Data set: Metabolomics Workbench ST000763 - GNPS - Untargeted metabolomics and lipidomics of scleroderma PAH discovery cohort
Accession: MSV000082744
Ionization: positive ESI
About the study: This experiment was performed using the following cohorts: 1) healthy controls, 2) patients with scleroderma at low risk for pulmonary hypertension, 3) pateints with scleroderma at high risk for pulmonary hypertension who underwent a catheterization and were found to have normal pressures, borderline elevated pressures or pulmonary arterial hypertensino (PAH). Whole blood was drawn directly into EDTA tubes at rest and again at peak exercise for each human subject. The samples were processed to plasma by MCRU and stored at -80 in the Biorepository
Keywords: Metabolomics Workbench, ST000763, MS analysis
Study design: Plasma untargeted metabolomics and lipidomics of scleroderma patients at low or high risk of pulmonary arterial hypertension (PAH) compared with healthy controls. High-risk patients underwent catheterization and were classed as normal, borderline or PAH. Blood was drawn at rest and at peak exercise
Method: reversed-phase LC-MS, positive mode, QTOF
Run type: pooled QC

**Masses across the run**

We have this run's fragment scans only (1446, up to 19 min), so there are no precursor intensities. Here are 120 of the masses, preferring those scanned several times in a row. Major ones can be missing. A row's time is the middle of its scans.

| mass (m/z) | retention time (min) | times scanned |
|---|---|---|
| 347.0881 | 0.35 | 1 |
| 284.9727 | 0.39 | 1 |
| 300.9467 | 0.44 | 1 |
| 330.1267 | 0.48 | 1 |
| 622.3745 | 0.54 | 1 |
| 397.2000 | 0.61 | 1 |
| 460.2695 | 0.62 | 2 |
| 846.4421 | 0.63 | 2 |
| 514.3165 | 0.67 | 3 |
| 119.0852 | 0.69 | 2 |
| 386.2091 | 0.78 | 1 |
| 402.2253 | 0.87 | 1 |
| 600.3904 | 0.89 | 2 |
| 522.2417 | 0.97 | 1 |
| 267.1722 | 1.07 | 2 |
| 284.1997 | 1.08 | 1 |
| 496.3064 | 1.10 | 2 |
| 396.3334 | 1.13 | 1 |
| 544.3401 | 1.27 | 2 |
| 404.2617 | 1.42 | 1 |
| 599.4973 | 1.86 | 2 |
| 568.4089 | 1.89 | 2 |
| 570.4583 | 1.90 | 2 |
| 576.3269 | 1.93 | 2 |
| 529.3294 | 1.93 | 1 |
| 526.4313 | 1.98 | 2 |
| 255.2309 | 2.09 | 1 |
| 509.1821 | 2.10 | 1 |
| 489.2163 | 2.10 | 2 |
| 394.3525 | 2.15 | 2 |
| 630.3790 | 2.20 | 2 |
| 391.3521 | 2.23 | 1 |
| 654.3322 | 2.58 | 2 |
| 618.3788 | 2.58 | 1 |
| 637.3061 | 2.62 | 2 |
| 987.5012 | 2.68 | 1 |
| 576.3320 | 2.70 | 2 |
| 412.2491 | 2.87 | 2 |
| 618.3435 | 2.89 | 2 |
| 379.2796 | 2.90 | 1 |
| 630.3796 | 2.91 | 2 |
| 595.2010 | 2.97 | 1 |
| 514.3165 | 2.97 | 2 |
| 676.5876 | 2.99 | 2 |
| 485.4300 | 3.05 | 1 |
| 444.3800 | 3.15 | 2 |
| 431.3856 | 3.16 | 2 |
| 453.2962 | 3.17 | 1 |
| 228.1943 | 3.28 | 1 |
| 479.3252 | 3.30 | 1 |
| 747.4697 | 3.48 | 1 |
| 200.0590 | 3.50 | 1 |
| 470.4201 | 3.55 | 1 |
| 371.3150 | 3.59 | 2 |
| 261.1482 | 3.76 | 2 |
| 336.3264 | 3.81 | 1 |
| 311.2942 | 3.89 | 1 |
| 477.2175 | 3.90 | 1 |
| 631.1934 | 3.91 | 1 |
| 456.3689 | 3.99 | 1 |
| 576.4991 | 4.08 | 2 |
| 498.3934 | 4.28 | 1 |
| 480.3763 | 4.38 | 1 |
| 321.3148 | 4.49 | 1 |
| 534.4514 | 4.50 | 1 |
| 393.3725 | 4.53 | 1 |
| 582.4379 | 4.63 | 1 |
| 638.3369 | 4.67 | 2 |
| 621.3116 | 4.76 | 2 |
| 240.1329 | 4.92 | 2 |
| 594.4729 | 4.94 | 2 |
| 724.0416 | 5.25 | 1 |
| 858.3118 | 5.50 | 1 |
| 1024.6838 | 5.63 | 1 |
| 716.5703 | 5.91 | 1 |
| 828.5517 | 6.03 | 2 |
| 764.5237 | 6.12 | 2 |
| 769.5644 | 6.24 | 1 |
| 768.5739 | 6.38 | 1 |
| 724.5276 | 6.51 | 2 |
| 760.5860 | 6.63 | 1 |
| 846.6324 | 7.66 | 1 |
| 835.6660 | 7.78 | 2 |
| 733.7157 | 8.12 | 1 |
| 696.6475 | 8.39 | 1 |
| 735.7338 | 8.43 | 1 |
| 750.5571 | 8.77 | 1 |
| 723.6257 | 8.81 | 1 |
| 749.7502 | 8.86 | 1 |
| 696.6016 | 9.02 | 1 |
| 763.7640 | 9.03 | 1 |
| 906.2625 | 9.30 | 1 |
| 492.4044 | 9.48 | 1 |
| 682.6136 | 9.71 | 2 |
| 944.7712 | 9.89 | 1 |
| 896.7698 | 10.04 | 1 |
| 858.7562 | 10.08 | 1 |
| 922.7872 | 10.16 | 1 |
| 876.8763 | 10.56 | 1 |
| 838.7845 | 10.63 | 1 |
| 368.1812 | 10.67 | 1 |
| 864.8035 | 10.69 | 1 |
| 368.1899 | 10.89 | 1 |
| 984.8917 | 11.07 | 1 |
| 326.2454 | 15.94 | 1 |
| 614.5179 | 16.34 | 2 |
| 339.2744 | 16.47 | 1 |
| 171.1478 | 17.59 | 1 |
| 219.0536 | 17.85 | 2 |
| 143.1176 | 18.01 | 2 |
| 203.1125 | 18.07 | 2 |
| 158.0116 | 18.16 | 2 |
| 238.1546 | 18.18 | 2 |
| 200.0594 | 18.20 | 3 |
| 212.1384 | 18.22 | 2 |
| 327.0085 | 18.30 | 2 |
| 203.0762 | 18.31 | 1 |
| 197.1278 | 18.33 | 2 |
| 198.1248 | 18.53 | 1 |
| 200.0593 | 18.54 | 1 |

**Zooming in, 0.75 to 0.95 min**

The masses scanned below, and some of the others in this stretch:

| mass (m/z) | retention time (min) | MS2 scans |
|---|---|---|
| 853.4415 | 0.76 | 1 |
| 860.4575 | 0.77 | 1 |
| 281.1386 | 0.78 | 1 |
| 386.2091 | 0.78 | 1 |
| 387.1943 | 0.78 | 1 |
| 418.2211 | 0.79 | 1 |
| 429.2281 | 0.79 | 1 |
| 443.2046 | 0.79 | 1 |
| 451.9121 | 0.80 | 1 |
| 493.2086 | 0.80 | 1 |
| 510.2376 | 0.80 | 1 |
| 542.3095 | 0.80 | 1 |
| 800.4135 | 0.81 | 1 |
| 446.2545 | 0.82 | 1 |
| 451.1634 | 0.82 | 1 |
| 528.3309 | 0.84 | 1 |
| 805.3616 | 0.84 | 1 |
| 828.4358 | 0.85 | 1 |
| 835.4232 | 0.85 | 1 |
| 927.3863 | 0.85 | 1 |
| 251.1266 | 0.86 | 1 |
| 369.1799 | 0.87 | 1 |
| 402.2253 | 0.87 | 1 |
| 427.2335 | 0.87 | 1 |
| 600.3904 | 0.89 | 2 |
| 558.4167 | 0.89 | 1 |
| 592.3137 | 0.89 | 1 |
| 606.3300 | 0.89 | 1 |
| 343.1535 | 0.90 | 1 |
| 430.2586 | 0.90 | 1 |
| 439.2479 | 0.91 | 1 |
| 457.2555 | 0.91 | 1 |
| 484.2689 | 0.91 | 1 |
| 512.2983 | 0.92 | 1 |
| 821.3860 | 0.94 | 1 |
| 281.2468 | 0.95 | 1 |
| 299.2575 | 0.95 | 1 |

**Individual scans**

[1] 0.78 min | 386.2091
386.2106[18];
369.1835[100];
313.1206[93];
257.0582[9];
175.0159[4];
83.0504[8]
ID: Best ion formula, uncertain: C19H33NO5P+. (p = 0.57).
Peak formulas, by exact mass:
  175.0159 C6H8O4P+
  257.0582 C11H14O5P+
  313.1206 C15H22O5P+ (C4H11N lost)
  369.1835 C19H30O5P+ (NH3 lost)
  386.2106 C19H33NO5P+ precursor

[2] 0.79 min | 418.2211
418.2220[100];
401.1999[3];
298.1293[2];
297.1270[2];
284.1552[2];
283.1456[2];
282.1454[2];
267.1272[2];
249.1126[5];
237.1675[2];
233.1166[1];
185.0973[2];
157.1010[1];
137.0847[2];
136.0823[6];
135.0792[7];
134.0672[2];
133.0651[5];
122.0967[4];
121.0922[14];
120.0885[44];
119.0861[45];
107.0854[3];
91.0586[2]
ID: Fragments with one fitting formula: 119.0861 C9H11+, 107.0854 C8H11+.

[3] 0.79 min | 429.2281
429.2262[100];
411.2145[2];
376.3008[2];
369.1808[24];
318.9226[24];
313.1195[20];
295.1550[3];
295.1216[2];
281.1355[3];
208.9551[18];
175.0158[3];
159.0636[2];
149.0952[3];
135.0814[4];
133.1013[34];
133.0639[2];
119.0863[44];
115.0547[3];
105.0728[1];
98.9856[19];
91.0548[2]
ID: Best ion formula, uncertain: C25H33O6+. This scan alone may not settle the call.

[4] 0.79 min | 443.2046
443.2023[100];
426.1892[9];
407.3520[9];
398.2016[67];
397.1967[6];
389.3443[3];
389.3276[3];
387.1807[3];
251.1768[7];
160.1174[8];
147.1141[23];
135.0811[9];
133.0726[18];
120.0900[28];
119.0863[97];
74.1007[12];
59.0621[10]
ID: Fragments with one fitting formula: 135.0811 C9H11O+, 119.0863 C9H11+.

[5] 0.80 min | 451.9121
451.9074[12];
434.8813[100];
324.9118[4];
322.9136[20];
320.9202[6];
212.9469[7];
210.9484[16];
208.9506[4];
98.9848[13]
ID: Reads as inorganic or metal-containing ion. (p = 0.80)

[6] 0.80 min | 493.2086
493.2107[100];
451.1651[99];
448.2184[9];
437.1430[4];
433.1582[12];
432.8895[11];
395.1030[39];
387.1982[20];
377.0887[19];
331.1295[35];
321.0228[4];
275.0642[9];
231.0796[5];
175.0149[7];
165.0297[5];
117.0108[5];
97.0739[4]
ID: Best ion formula, uncertain: C22H39O8P2+. Another ion of the same compound would help confirm this. (p = 0.60).
Peak formulas, by exact mass:
  175.0149 C6H8O4P+
  231.0796 C17H11O+
  395.1030 C15H25O8P2+ (C7H14 lost)
  451.1651 C19H33O8P2+ (C3H6 lost)
  493.2107 C22H39O8P2+ precursor

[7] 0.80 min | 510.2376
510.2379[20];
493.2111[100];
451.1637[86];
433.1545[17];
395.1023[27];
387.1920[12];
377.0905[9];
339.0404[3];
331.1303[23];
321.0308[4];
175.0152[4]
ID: Likely formula C22H38O8P2 ([M+NH4]+, ion C22H42NO8P2+). (p = 0.82).
Peak formulas, by exact mass:
  395.1023 C15H25O8P2+
  433.1545 C19H31O7P2+
  451.1637 C19H33O8P2+ (C3H9N lost)
  493.2111 C22H39O8P2+ (NH3 lost)
  510.2379 C22H42NO8P2+ precursor

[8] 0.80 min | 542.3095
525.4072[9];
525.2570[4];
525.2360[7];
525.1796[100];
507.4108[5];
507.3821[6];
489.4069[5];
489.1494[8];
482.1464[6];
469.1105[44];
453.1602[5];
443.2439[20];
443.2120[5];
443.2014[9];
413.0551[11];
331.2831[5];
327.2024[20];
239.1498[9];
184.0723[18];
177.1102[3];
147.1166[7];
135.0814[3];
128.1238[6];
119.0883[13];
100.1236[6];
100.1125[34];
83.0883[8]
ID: Fragments with one fitting formula: 147.1166 C11H15+, 100.1125 C6H14N+.

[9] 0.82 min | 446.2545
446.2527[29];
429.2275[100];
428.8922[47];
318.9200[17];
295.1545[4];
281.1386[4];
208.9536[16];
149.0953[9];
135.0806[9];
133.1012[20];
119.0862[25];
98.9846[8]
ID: Best ion formula, uncertain: C25H36NO6+. Another ion of the same compound would help confirm this. (p = 0.64).
Peak formulas, by exact mass:
  119.0862 C9H11+
  133.1012 C10H13+
  135.0806 C9H11O+
  149.0953 C10H13O+
  429.2275 C25H33O6+ (NH3 lost)
  446.2527 C25H36NO6+ precursor

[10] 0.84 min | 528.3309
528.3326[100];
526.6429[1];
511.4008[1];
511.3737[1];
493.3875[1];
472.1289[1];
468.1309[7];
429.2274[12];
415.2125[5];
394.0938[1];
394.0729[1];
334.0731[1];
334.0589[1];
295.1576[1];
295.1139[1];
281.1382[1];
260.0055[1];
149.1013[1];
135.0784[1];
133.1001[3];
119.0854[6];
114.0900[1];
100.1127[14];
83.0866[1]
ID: Fragments with one fitting formula: 119.0854 C9H11+, 100.1127 C6H14N+.

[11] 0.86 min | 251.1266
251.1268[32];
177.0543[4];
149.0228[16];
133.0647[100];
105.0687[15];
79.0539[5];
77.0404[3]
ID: Likely formula C14H18O4 ([M+H]+, ion C14H19O4+). (p = 0.81).
Peak formulas, by exact mass:
  79.0539 C6H7+
  133.0647 C9H9O+
  149.0228 C8H5O3+
  177.0543 C10H9O3+ (C4H10O lost)
  251.1268 C14H19O4+ precursor

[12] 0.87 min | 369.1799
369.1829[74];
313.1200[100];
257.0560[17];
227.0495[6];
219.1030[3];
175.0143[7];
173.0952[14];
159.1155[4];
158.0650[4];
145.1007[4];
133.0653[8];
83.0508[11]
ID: Best ion formula, uncertain: C21H25N2O4+. This scan alone may not settle the call.

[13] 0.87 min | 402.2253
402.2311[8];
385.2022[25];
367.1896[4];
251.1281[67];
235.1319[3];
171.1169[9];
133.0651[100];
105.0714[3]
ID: Best ion formula, uncertain: C23H32NO5+. (p = 0.67).
Peak formulas, by exact mass:
  133.0651 C9H9O+
  171.1169 C13H15+
  251.1281 C14H19O4+
  385.2022 C23H29O5+ (NH3 lost)
  402.2311 C23H32NO5+ precursor

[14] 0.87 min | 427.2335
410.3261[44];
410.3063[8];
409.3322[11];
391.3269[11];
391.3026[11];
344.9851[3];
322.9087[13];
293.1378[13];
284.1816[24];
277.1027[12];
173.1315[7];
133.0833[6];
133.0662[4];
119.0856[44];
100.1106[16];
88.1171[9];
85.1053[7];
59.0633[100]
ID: Fragments with one fitting formula: 173.1315 C13H17+, 119.0856 C9H11+.

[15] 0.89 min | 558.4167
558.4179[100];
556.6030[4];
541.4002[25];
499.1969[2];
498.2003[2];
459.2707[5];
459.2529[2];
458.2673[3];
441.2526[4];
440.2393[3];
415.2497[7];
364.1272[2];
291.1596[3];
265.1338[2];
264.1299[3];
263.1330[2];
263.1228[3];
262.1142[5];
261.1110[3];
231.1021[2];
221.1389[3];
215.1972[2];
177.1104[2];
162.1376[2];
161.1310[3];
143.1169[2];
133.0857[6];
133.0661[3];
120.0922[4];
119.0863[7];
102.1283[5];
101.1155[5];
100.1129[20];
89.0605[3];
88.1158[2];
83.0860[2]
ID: Fragments with one fitting formula: 119.0863 C9H11+, 102.1283 C6H16N+, 89.0605 C4H9O2+, 83.0860 C6H11+.

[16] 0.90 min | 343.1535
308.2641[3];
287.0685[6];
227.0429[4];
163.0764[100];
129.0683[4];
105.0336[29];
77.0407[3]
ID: Best ion formula, uncertain: C20H23O5+. Another ion of the same compound would help confirm this.

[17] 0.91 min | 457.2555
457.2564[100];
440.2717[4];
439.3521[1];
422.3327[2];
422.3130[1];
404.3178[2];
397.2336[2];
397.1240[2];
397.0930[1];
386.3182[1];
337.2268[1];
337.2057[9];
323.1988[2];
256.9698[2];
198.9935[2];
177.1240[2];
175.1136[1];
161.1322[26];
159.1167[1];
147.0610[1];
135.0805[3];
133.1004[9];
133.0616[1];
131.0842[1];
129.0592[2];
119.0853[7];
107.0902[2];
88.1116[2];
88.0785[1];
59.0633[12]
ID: Fragments with one fitting formula: 161.1322 C12H17+, 135.0805 C9H11O+, 133.1004 C10H13+, 119.0853 C9H11+, 88.1116 C5H14N+.

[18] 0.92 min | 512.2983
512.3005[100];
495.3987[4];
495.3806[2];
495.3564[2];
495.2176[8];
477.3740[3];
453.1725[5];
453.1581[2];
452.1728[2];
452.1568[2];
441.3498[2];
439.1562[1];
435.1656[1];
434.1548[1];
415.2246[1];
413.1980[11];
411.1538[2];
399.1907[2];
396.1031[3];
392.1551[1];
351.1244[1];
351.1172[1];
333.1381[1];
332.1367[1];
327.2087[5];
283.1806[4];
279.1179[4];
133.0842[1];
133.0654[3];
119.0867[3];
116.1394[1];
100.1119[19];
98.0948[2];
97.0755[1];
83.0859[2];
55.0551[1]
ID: Fragments with one fitting formula: 100.1119 C6H14N+, 83.0859 C6H11+.

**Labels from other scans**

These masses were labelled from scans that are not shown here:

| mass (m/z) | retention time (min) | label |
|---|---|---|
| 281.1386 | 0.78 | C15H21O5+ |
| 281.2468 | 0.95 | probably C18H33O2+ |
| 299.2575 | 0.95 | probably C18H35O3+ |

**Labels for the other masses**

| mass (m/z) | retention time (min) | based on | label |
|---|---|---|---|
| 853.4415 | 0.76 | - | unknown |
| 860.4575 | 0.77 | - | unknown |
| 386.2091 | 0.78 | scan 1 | tentatively C19H33NO5P+ |
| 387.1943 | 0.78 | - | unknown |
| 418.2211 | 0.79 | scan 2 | unknown |
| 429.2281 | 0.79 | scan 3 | tentatively C25H33O6+ |
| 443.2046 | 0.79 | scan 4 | unknown |
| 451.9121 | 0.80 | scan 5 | probably an inorganic or metal-containing ion |
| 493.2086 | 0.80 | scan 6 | tentatively C22H39O8P2+ |
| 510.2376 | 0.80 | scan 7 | probably C22H38O8P2 [M+NH4]+ |
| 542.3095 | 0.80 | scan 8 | unknown |
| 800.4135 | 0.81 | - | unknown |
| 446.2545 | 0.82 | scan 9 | tentatively C25H36NO6+ |
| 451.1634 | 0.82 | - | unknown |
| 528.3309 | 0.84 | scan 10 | unknown |
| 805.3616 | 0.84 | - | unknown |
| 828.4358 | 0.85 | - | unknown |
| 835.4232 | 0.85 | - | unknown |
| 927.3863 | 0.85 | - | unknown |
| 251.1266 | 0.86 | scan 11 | probably C14H18O4 [M+H]+ |
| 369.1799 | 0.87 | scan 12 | tentatively C21H25N2O4+ |
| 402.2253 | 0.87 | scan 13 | tentatively C23H32NO5+ |
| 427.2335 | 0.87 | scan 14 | unknown |
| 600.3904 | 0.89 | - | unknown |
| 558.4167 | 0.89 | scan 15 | unknown |
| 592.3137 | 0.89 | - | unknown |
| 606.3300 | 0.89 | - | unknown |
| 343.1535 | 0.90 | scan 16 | tentatively C20H23O5+ |
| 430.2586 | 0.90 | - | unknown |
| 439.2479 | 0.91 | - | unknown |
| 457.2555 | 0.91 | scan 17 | unknown |
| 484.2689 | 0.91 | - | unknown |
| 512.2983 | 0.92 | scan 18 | unknown |
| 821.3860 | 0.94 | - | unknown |